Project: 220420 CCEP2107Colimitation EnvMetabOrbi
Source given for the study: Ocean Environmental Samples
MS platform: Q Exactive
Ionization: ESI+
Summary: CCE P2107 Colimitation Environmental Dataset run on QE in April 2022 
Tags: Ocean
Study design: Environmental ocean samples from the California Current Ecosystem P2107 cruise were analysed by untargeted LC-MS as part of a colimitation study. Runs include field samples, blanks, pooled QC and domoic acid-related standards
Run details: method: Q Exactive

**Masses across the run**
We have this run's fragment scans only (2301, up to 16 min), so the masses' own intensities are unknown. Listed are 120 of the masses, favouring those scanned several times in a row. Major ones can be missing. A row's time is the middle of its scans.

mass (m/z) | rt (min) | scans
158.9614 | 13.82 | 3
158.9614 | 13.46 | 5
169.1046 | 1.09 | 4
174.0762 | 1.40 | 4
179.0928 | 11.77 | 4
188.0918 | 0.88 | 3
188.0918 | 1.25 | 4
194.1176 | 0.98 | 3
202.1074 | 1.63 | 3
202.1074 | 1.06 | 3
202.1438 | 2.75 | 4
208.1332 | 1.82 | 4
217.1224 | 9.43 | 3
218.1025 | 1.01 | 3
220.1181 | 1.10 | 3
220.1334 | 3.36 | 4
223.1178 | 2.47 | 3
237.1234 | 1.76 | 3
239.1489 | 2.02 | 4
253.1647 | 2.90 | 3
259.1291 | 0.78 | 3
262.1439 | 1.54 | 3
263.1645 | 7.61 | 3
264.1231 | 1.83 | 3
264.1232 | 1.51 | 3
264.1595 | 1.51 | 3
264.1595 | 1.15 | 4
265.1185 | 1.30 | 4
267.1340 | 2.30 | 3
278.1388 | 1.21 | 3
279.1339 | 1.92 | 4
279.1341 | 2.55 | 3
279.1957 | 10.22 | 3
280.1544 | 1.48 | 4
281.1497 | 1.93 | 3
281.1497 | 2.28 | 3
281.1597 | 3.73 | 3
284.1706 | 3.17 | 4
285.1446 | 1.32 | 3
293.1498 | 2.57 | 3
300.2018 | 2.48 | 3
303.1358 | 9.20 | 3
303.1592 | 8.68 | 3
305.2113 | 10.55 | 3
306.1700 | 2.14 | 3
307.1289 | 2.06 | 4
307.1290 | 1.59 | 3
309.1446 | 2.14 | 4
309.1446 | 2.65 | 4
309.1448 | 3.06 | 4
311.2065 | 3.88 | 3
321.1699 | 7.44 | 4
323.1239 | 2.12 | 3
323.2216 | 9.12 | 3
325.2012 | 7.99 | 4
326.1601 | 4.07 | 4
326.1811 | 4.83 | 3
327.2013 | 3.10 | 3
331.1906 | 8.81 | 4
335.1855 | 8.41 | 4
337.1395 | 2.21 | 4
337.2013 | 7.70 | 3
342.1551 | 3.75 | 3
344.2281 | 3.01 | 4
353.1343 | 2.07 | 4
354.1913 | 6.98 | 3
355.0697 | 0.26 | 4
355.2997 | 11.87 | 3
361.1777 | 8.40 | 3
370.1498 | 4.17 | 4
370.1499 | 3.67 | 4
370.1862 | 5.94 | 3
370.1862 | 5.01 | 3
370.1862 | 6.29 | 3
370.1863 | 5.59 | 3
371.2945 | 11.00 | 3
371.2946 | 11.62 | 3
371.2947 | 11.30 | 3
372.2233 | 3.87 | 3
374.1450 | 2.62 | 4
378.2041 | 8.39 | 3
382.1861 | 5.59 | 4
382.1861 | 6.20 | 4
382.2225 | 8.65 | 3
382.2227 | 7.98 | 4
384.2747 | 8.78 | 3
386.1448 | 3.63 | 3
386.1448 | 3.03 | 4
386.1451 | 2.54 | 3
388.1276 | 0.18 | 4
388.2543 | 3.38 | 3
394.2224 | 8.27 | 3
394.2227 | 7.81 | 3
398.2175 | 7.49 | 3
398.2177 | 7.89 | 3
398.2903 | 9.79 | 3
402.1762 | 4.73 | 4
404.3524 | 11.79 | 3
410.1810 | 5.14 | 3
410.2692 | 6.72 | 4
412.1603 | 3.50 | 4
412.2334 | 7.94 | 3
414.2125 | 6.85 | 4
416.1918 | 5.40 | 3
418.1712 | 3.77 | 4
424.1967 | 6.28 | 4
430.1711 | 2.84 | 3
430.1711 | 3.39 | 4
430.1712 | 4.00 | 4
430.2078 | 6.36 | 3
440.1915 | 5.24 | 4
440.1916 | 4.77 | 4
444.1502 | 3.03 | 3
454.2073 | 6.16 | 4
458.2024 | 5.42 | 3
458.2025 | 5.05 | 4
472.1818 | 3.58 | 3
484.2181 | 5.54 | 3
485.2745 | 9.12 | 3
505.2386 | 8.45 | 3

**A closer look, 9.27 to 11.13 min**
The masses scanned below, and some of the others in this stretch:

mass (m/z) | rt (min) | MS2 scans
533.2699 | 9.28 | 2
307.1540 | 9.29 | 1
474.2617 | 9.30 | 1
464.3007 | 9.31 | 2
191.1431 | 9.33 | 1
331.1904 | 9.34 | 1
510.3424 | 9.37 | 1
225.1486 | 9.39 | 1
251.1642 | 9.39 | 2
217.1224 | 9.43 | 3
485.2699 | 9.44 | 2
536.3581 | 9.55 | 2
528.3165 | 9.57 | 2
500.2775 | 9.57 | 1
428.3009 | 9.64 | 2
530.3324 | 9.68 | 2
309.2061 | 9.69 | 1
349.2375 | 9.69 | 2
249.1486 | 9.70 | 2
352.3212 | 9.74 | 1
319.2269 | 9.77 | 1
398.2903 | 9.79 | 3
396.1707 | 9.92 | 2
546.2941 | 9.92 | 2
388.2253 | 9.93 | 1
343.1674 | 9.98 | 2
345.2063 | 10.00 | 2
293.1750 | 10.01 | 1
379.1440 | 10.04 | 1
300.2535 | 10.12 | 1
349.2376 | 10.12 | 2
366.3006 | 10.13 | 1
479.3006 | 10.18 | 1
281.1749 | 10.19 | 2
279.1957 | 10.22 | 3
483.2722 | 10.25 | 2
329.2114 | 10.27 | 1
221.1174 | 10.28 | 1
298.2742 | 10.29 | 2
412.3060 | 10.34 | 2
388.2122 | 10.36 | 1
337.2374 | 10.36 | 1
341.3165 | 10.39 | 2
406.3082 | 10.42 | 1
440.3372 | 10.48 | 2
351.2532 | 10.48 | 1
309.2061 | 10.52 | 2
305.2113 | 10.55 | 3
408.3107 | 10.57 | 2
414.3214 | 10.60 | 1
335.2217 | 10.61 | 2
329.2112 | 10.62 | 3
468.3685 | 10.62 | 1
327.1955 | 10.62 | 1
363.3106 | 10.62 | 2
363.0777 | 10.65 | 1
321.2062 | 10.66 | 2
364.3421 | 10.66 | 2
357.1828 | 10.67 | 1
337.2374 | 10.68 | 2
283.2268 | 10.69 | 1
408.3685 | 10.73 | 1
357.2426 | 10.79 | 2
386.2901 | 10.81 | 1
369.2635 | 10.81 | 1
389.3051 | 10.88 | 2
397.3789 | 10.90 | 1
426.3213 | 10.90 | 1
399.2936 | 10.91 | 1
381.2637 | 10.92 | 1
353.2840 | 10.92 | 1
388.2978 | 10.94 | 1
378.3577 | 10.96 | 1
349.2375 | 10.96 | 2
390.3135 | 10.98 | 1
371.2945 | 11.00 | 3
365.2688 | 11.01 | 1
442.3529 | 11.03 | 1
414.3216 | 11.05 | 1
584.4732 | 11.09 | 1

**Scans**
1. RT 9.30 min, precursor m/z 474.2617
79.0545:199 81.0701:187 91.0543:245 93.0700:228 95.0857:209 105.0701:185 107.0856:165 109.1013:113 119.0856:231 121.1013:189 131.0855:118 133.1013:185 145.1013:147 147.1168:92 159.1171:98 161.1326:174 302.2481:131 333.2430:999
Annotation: [M+H]+ of LPE 18:4, C23H40NO7P (rule-based lipid annotation).
Peak assignments: 79.0545 C6H7+; 81.0701 C6H9+; 91.0543 C7H7+; 93.0700 C7H9+; 95.0857 C7H11+; 105.0701 C8H9+; 107.0856 C8H11+; 109.1013 C8H13+; 119.0856 C9H11+; 121.1013 C9H13+; 131.0855 C10H11+; 133.1013 C10H13+; 145.1013 C11H13+; 147.1168 C11H15+; 159.1171 C12H15+; 161.1326 C12H17+; 302.2481 C20H32NO+ loss of C3H9O6P; 333.2430 C21H33O3+ loss of C2H8NO4P

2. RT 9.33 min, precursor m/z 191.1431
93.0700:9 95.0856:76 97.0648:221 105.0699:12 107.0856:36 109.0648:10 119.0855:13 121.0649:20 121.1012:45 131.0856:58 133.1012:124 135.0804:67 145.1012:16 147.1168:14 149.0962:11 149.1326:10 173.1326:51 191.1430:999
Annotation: The ion is C13H19O+.
Peak assignments: 95.0856 C7H11+ loss of C6H8O; 97.0648 C6H9O+ loss of C7H10; 105.0699 C8H9+ loss of C5H10O; 107.0856 C8H11+ loss of C5H8O; 109.0648 C7H9O+ loss of C6H10; 119.0855 C9H11+ loss of C4H8O; 121.0649 C8H9O+ loss of C5H10; 121.1012 C9H13+ loss of C4H6O; 131.0856 C10H11+ loss of C3H8O; 133.1012 C10H13+ loss of C3H6O; 135.0804 C9H11O+ loss of C4H8; 145.1012 C11H13+ loss of C2H6O; 147.1168 C11H15+ loss of C2H4O; 149.0962 C10H13O+ loss of C3H6; 149.1326 C11H17+ loss of C2H2O; 173.1326 C13H17+ loss of H2O; 191.1430 C13H19O+ (precursor)

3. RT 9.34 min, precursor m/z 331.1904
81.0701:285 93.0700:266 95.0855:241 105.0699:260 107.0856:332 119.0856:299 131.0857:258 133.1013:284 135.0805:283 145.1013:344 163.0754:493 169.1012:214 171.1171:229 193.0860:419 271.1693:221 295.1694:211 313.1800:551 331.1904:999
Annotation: The ion is C20H27O4+.
Peak assignments: 81.0701 C6H9+; 93.0700 C7H9+; 95.0855 C7H11+; 105.0699 C8H9+; 107.0856 C8H11+; 119.0856 C9H11+; 131.0857 C10H11+; 133.1013 C10H13+ loss of C10H14O4; 135.0805 C9H11O+ loss of C11H16O3; 145.1013 C11H13+ loss of C9H14O4; 163.0754 C10H11O2+ loss of C10H16O2; 169.1012 C13H13+ loss of C7H14O4; 171.1171 C13H15+ loss of C7H12O4; 193.0860 C11H13O3+ loss of C9H14O; 271.1693 C18H23O2+ loss of C2H4O2; 295.1694 C20H23O2+ loss of 2 H2O; 313.1800 C20H25O3+ loss of H2O; 331.1904 C20H27O4+ (precursor)

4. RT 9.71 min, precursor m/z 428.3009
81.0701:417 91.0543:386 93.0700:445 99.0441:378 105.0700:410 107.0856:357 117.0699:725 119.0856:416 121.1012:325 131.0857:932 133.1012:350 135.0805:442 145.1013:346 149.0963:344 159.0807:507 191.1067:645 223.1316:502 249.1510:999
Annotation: Ion C23H42NO6+, likely [M+NH4]+ of C23H38O6; structure open.
Peak assignments: 81.0701 C6H9+; 91.0543 C7H7+; 93.0700 C7H9+; 99.0441 C5H7O2+; 105.0700 C8H9+; 107.0856 C8H11+; 117.0699 C9H9+; 119.0856 C9H11+; 121.1012 C9H13+; 131.0857 C10H11+; 133.1012 C10H13+; 135.0805 C9H11O+; 145.1013 C11H13+; 149.0963 C10H13O+; 159.0807 C11H11O+; 191.1067 C12H15O2+

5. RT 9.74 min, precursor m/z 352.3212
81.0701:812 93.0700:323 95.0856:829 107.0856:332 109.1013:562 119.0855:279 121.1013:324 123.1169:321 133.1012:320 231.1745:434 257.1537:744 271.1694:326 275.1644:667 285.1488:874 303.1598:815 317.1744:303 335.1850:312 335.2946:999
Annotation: Ion C22H42NO2+, likely [M+NH4]+ of C22H38O2; structure open.
Peak assignments: 81.0701 C6H9+; 93.0700 C7H9+; 95.0856 C7H11+; 107.0856 C8H11+; 109.1013 C8H13+; 119.0855 C9H11+; 121.1013 C9H13+; 123.1169 C9H15+; 133.1012 C10H13+; 335.2946 C22H39O2+ loss of NH3

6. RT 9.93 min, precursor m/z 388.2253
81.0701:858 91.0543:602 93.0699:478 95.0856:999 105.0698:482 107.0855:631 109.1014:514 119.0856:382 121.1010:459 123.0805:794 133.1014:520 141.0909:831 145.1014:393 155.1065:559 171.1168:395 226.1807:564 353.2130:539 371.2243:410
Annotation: Small ions: 171.1168 C13H15+, 155.1065 C9H15O2+, 145.1014 C11H13+, 141.0909 C8H13O2+, 133.1014 C10H13+, 123.0805 C8H11O+, 121.1010 C9H13+, 119.0856 C9H11+, 109.1014 C8H13+, 107.0855 C8H11+, 105.0698 C8H9+, 95.0856 C7H11+, 93.0699 C7H9+, 91.0543 C7H7+, 81.0701 C6H9+. Commonly read as 91.0543 (benzyl or tropylium), though other structures fit. Tentative formulas, best first: C19H35NO5P+, score 0.41.

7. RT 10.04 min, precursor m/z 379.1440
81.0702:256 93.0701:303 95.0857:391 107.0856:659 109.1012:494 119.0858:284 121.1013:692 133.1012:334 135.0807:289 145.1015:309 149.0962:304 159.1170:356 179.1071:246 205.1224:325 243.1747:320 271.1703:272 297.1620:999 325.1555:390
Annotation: Best ion formula, uncertain: C18H29Cl2O4+.
Peak assignments: 81.0702 C6H9+; 93.0701 C7H9+; 95.0857 C7H11+; 107.0856 C8H11+; 109.1012 C8H13+; 119.0858 C9H11+; 121.1013 C9H13+; 133.1012 C10H13+; 135.0807 C9H11O+; 145.1015 C11H13+; 149.0962 C10H13O+; 159.1170 C12H15+; 179.1071 C11H15O2+; 205.1224 C13H17O2+; 243.1747 C17H23O+; 297.1620 C17H26ClO2+ loss of CH3ClO2

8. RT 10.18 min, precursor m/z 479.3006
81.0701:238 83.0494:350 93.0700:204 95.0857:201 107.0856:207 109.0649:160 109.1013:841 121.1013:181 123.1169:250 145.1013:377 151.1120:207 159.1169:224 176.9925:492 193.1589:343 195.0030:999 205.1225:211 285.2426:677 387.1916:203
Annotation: The ion is C27H43O7+.
Peak assignments: 81.0701 C6H9+; 83.0494 C5H7O+; 93.0700 C7H9+; 95.0857 C7H11+; 107.0856 C8H11+; 109.0649 C7H9O+; 109.1013 C8H13+; 121.1013 C9H13+; 123.1169 C9H15+; 145.1013 C11H13+; 151.1120 C10H15O+; 159.1169 C12H15+; 193.1589 C13H21O+; 205.1225 C13H17O2+; 285.2426 C17H33O3+ loss of C10H10O4

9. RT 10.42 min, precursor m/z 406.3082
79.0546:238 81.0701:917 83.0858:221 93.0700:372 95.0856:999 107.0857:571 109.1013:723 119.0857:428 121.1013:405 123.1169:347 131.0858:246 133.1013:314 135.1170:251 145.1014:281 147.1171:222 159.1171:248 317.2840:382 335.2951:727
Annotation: Tentative formulas, best first: C21H45NO4P+, score 0.76. Assuming C21H45NO4P+: assigned ions: 159.1171 C12H15+, 147.1171 C11H15+, 145.1014 C11H13+, 135.1170 C10H15+, 133.1013 C10H13+, 131.0858 C10H11+, 123.1169 C9H15+, 121.1013 C9H13+, 119.0857 C9H11+, 109.1013 C8H13+, 107.0857 C8H11+, 95.0856 C7H11+, 93.0700 C7H9+, 83.0858 C6H11+, 81.0701 C6H9+, 79.0546 C6H7+.

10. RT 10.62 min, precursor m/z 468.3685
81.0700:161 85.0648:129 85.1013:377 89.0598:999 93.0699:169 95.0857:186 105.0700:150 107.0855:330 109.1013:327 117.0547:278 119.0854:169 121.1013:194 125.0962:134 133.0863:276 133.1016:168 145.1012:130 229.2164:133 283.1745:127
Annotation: Ion C27H50NO5+, likely [M+NH4]+ of C27H46O5; structure open.
Peak assignments: 81.0700 C6H9+; 85.0648 C5H9O+; 85.1013 C6H13+; 93.0699 C7H9+; 95.0857 C7H11+; 105.0700 C8H9+; 107.0855 C8H11+; 109.1013 C8H13+; 117.0547 C5H9O3+; 119.0854 C9H11+; 121.1013 C9H13+; 125.0962 C8H13O+; 133.1016 C10H13+; 145.1012 C11H13+; 229.2164 C14H29O2+

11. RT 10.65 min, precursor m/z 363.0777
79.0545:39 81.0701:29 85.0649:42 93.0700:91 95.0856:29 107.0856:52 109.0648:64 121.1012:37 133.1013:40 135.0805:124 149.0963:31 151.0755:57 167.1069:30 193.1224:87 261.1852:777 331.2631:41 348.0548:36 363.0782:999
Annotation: Small ions: 151.0755 C9H11O2+, 135.0805 C9H11O+, 133.1013 C10H13+, 109.0648 C7H9O+, 107.0856 C8H11+, 93.0700 C7H9+, 85.0649 C5H9O+, 79.0545 C6H7+.

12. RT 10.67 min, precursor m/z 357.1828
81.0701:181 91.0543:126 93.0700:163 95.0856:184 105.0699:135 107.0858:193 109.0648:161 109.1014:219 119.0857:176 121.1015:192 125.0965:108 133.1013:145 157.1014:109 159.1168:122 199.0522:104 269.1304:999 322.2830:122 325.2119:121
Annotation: Best ion formula, uncertain: C20H30KO3+.
Peak assignments: 81.0701 C6H9+; 91.0543 C7H7+; 93.0700 C7H9+; 95.0856 C7H11+; 105.0699 C8H9+; 107.0858 C8H11+; 109.0648 C7H9O+; 109.1014 C8H13+; 119.0857 C9H11+; 121.1015 C9H13+; 125.0965 C8H13O+; 133.1013 C10H13+; 157.1014 C12H13+; 159.1168 C12H15+ loss of C8H15KO3; 199.0522 C11H12KO+ loss of C9H18O2; 269.1304 C16H22KO+ loss of C4H8O2

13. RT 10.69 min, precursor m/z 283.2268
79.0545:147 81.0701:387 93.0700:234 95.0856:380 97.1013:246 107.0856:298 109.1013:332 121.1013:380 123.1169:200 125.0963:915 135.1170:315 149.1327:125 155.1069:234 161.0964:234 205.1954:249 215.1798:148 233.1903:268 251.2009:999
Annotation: A weak lead: FA 16:2;O methyl ester, C17H30O3, [M+H]+.
Peak assignments: 79.0545 C6H7+; 81.0701 C6H9+; 93.0700 C7H9+ loss of C10H22O3; 95.0856 C7H11+ loss of C10H20O3; 97.1013 C7H13+ loss of C10H18O3; 107.0856 C8H11+ loss of C9H20O3; 109.1013 C8H13+ loss of C9H18O3; 121.1013 C9H13+ loss of C8H18O3; 123.1169 C9H15+ loss of C8H16O3; 125.0963 C8H13O+ loss of C9H18O2; 135.1170 C10H15+ loss of C7H16O3; 149.1327 C11H17+ loss of C6H14O3; 155.1069 C9H15O2+ loss of C8H16O; 205.1954 C15H25+ loss of C2H6O3; 215.1798 C16H23+; 233.1903 C16H25O+; 251.2009 C16H27O2+ loss of CH4O

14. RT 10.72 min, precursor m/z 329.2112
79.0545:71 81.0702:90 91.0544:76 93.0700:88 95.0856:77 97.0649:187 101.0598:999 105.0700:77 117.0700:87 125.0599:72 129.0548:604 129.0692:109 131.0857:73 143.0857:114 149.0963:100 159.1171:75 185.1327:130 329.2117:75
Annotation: A weak lead: FA 20:7;O methyl ester, C21H28O3, [M+H]+.
Peak assignments: 79.0545 C6H7+; 81.0702 C6H9+; 91.0544 C7H7+; 93.0700 C7H9+; 95.0856 C7H11+; 97.0649 C6H9O+; 101.0598 C5H9O2+; 105.0700 C8H9+; 117.0700 C9H9+; 125.0599 C7H9O2+; 129.0548 C6H9O3+; 129.0692 C10H9+; 131.0857 C10H11+ loss of C11H18O3; 143.0857 C11H11+ loss of C10H18O3; 149.0963 C10H13O+ loss of C11H16O2; 159.1171 C12H15+ loss of C9H14O3; 185.1327 C14H17+ loss of C7H12O3; 329.2117 C21H29O3+ (precursor)

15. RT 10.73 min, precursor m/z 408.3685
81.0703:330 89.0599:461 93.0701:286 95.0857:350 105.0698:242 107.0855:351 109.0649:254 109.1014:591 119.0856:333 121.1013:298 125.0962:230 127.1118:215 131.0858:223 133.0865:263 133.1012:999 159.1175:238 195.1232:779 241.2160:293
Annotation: Ion C22H50NO5+, likely [M+NH4]+ of C22H46O5; structure open. A better scan would help confirm this.
Ranked candidates for C22H46O5 [M+NH4]+: 2-[2-[2-(2-tetradecoxyethoxy)ethoxy]ethoxy]ethanol, CCCCCCCCCCCCCCOCCOCCOCCOCCO, p=27%; none of these, p=73%
Peak assignments: 81.0703 C6H9+; 93.0701 C7H9+; 95.0857 C7H11+; 105.0698 C8H9+; 107.0855 C8H11+; 109.0649 C7H9O+; 109.1014 C8H13+; 119.0856 C9H11+; 121.1013 C9H13+; 125.0962 C8H13O+; 127.1118 C8H15O+; 131.0858 C10H11+; 133.1012 C10H13+; 159.1175 C12H15+; 195.1232 C8H19O5+

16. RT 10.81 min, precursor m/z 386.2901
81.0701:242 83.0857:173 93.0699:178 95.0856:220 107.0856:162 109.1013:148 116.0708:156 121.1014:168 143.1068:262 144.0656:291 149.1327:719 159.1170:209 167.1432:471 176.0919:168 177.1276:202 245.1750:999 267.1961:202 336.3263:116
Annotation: Best ion formula, uncertain: C21H40NO5+.
Peak assignments: 81.0701 C6H9+; 83.0857 C6H11+; 93.0699 C7H9+; 95.0856 C7H11+; 107.0856 C8H11+; 109.1013 C8H13+; 116.0708 C5H10NO2+; 121.1014 C9H13+; 143.1068 C8H15O2+; 144.0656 C6H10NO3+; 149.1327 C11H17+; 159.1170 C12H15+; 167.1432 C11H19O+; 176.0919 C7H14NO4+; 177.1276 C12H17O+; 245.1750 C13H25O4+ loss of C8H15NO; 267.1961 C16H27O3+ loss of C5H13NO2

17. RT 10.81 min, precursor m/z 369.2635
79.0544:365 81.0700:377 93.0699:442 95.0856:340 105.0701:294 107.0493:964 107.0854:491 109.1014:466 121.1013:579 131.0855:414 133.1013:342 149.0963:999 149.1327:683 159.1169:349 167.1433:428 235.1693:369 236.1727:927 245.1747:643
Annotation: Ion C21H37O5+, likely [M+H]+ of C21H36O5; structure open.
Peak assignments: 79.0544 C6H7+; 81.0700 C6H9+; 93.0699 C7H9+; 95.0856 C7H11+; 105.0701 C8H9+; 107.0493 C7H7O+; 107.0854 C8H11+; 109.1014 C8H13+; 121.1013 C9H13+; 131.0855 C10H11+; 133.1013 C10H13+; 149.0963 C10H13O+; 149.1327 C11H17+; 159.1169 C12H15+; 167.1433 C11H19O+; 235.1693 C15H23O2+ loss of C6H14O3; 245.1747 C13H25O4+ loss of C8H12O

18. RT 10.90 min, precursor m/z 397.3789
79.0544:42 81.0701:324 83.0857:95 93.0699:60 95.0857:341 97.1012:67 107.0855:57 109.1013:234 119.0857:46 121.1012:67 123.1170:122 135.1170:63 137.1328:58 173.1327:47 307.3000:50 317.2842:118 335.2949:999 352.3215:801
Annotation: Mass differences fit C2H7N to 352.3215. Small ions: 137.1328 C10H17+, 135.1170 C10H15+, 123.1170 C9H15+, 121.1012 C9H13+, 109.1013 C8H13+, 107.0855 C8H11+, 97.1012 C7H13+, 95.0857 C7H11+, 93.0699 C7H9+, 83.0857 C6H11+, 81.0701 C6H9+. Tentative formulas, best first: C24H49N2O2+, score 0.25.

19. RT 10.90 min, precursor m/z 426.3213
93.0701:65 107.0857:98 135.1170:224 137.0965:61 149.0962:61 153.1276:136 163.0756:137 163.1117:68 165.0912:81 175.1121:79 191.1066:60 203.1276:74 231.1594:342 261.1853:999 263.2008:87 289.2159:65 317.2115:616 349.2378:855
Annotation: Best ion formula, uncertain: C24H44NO5+.
Peak assignments: 93.0701 C7H9+; 107.0857 C8H11+; 135.1170 C10H15+; 137.0965 C9H13O+; 149.0962 C10H13O+; 153.1276 C10H17O+; 163.0756 C10H11O2+; 163.1117 C11H15O+; 165.0912 C10H13O2+; 175.1121 C12H15O+; 191.1066 C12H15O2+; 203.1276 C10H19O4+; 231.1594 C12H23O4+ loss of C12H21NO; 263.2008 C17H27O2+ loss of C7H17NO3; 349.2378 C21H33O4+

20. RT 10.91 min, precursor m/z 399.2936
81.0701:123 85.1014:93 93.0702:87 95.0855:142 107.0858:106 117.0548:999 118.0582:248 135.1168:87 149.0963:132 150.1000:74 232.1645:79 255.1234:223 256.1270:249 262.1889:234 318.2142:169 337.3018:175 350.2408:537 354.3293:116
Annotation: Best ion formula, uncertain: C22H40NO5+. The selected precursor is its M+1 isotope peak.

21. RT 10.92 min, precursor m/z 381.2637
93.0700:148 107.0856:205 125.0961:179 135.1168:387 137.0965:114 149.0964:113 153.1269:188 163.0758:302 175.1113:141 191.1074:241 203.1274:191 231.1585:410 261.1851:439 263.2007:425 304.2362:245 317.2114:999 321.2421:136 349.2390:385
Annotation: Ion C22H37O5+, likely [M+H]+ of C22H36O5; structure open.
Peak assignments: 93.0700 C7H9+; 107.0856 C8H11+; 125.0961 C8H13O+; 135.1168 C10H15+; 137.0965 C9H13O+; 149.0964 C10H13O+; 153.1269 C10H17O+; 163.0758 C10H11O2+; 175.1113 C12H15O+; 191.1074 C12H15O2+ loss of C10H22O3; 203.1274 C10H19O4+ loss of C12H18O; 231.1585 C12H23O4+ loss of C10H14O; 261.1851 C17H25O2+ loss of C5H12O3; 263.2007 C17H27O2+ loss of C5H10O3; 317.2114 C20H29O3+; 321.2421 C20H33O3+ loss of C2H4O2

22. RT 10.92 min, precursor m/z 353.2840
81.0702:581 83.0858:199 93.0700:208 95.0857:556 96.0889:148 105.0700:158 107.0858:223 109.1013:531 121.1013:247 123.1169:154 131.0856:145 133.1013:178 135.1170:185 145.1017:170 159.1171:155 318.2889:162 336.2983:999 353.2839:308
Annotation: The ion is C25H37O+. A better scan would help confirm this.
Peak assignments: 81.0702 C6H9+; 83.0858 C6H11+; 93.0700 C7H9+; 95.0857 C7H11+; 105.0700 C8H9+; 107.0858 C8H11+; 109.1013 C8H13+; 121.1013 C9H13+; 123.1169 C9H15+; 131.0856 C10H11+; 133.1013 C10H13+; 135.1170 C10H15+; 145.1017 C11H13+; 159.1171 C12H15+ loss of C13H22O; 353.2839 C25H37O+ (precursor)

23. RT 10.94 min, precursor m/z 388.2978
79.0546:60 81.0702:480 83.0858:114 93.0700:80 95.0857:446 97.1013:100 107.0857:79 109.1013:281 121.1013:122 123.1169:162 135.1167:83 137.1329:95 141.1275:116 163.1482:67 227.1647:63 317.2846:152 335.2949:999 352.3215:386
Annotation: Mass differences fit HCl to 352.3215. Small ions: 163.1482 C12H19+, 141.1275 C9H17O+, 137.1329 C10H17+, 135.1167 C10H15+, 123.1169 C9H15+, 121.1013 C9H13+, 109.1013 C8H13+, 107.0857 C8H11+, 97.1013 C7H13+, 95.0857 C7H11+, 93.0700 C7H9+, 83.0858 C6H11+, 81.0702 C6H9+, 79.0546 C6H7+. Tentative formulas, best first: C21H43NO3P+, score 0.11.

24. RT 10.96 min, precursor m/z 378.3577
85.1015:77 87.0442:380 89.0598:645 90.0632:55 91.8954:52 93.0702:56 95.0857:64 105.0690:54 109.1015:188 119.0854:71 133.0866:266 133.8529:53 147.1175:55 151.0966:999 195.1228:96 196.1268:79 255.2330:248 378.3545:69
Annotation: Ion C21H48NO4+, likely [M+NH4]+ of C21H44O4; structure open. Class: Organooxygen compounds.
Ranked candidates for C21H44O4 [M+NH4]+: 2-[2-(2-pentadecoxyethoxy)ethoxy]ethanol, CCCCCCCCCCCCCCCOCCOCCOCCO, p=51%; none of these, p=49%
Peak assignments: 85.1015 C6H13+; 87.0442 C4H7O2+; 93.0702 C7H9+; 95.0857 C7H11+; 105.0690 C8H9+; 109.1015 C8H13+; 119.0854 C9H11+; 147.1175 C11H15+; 151.0966 C6H15O4+; 378.3545 C21H48NO4+ (precursor)

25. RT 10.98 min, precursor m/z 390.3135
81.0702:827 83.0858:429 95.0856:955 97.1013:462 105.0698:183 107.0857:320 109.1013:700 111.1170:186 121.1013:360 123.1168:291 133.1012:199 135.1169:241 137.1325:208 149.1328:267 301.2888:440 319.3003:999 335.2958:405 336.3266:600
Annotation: Small ions: 149.1328 C11H17+, 137.1325 C10H17+, 135.1169 C10H15+, 133.1012 C10H13+, 123.1168 C9H15+, 121.1013 C9H13+, 111.1170 C8H15+, 109.1013 C8H13+, 107.0857 C8H11+, 105.0698 C8H9+, 97.1013 C7H13+, 95.0856 C7H11+, 83.0858 C6H11+, 81.0702 C6H9+.

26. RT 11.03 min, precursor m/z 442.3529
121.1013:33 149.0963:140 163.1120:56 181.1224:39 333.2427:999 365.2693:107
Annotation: Best ion formula, uncertain: C25H48NO5+. This ion alone may not settle the call. Some main peaks are unassigned, so the spectrum may be mixed.

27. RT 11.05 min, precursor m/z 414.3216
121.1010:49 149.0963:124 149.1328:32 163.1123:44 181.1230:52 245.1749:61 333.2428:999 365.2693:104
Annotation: Ion C23H44NO5+, likely [M+NH4]+ of C23H40O5; structure open.
Peak assignments: 121.1010 C9H13+; 149.0963 C10H13O+; 163.1123 C11H15O+; 181.1230 C11H17O2+; 245.1749 C13H25O4+ loss of C10H19NO; 333.2428 C21H33O3+; 365.2693 C22H37O4+

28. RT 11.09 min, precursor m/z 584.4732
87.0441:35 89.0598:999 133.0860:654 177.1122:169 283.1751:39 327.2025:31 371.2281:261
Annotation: Tentatively CCCCCCCCCCCCCCOCCOCCOCCOCCOCCOCCOCCOCCO or a related isomer (C30H62O9, [M+NH4]+).
Peak assignments: 89.0598 C4H9O2+; 133.0860 C6H13O3+; 177.1122 C8H17O4+; 371.2281 C16H35O9+

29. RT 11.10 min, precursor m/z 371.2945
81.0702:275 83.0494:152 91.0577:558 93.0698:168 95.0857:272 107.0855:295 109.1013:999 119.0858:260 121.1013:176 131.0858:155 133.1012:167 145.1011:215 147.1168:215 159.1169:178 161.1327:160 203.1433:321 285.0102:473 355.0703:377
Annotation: Ion C25H39O2+, likely [M+H]+ of C25H38O2; structure open.
Peak assignments: 81.0702 C6H9+; 83.0494 C5H7O+; 93.0698 C7H9+; 95.0857 C7H11+; 107.0855 C8H11+; 109.1013 C8H13+; 119.0858 C9H11+; 121.1013 C9H13+; 131.0858 C10H11+; 133.1012 C10H13+; 145.1011 C11H13+; 147.1168 C11H15+; 159.1169 C12H15+; 161.1327 C12H17+; 203.1433 C14H19O+ loss of C11H20O

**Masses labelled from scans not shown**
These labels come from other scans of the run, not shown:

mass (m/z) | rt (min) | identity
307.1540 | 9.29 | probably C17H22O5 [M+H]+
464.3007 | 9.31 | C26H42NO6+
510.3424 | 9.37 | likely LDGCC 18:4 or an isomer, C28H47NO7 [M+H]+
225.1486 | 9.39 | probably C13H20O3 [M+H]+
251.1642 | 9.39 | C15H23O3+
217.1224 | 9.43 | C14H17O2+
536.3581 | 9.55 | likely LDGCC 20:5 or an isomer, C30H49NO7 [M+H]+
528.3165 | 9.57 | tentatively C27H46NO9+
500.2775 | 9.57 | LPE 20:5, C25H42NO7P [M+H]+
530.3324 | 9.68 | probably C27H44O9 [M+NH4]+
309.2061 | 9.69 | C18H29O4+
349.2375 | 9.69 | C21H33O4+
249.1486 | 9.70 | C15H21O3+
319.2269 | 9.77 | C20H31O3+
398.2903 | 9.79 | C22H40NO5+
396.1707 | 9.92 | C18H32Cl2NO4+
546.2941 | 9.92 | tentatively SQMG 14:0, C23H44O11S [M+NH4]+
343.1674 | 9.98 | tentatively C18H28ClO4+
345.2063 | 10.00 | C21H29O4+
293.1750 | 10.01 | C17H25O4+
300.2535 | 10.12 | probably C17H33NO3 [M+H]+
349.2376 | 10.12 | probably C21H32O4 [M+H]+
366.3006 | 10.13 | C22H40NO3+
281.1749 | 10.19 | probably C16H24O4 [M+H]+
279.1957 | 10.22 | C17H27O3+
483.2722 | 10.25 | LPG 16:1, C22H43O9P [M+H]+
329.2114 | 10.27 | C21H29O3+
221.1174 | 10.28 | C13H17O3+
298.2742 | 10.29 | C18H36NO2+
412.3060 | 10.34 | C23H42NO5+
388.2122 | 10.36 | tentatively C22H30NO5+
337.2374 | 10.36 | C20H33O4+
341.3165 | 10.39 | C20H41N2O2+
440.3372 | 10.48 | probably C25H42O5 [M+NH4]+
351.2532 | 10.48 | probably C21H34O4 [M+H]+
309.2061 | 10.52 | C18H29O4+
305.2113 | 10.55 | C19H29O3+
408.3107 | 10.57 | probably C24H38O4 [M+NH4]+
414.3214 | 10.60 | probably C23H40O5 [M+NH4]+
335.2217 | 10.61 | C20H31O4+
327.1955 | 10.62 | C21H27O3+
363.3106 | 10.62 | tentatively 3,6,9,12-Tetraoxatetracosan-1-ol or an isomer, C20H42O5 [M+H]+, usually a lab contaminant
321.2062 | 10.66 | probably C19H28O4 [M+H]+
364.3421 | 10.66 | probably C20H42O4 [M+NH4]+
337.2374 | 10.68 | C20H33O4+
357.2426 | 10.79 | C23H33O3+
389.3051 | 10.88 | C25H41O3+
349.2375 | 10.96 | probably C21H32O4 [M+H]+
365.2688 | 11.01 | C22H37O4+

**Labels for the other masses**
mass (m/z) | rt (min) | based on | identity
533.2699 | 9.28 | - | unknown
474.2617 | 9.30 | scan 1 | LPE 18:4, C23H40NO7P [M+H]+
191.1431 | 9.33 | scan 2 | C13H19O+
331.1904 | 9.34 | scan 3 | C20H27O4+
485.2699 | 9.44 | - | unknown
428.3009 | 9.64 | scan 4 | probably C23H38O6 [M+NH4]+
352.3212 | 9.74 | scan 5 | probably C22H38O2 [M+NH4]+
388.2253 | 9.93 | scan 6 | unknown
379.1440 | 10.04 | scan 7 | tentatively C18H29Cl2O4+
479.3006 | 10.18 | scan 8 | C27H43O7+
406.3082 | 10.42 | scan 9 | unknown
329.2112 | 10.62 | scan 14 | tentatively FA 20:7;O methyl ester, C21H28O3 [M+H]+
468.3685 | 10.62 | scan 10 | probably C27H46O5 [M+NH4]+
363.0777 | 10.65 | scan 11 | unknown
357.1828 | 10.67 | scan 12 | tentatively C20H30KO3+
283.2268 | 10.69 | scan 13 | tentatively FA 16:2;O methyl ester, C17H30O3 [M+H]+
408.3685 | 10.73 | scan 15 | probably C22H46O5 [M+NH4]+
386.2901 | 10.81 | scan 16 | tentatively C21H40NO5+
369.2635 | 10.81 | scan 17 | probably C21H36O5 [M+H]+
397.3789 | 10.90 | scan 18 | unknown
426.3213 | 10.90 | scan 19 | tentatively C24H44NO5+
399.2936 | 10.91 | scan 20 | perhaps an isotope peak of C22H40NO5+
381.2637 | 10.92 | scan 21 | probably C22H36O5 [M+H]+
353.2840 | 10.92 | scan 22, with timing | probably [M+H-H2O]+ of the molecule that gives 371.2945 (C25H38O2)
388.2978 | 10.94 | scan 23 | unknown
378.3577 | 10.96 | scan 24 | probably C21H44O4 [M+NH4]+
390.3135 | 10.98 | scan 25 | unknown
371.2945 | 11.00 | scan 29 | probably C25H38O2 [M+H]+
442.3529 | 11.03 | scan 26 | tentatively C25H48NO5+ (the spectrum may be mixed)
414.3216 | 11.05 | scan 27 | probably C23H40O5 [M+NH4]+
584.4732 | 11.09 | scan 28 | tentatively CCCCCCCCCCCCCCOCCOCCOCCOCCOCCOCCOCCOCCO or an isomer, C30H62O9 [M+NH4]+, usually a lab contaminant

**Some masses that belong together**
- At 11.00 min, 2 masses probably come from one molecule, C25H38O2: 371.2945 [M+H]+ and 353.2840 [M+H-H2O]+.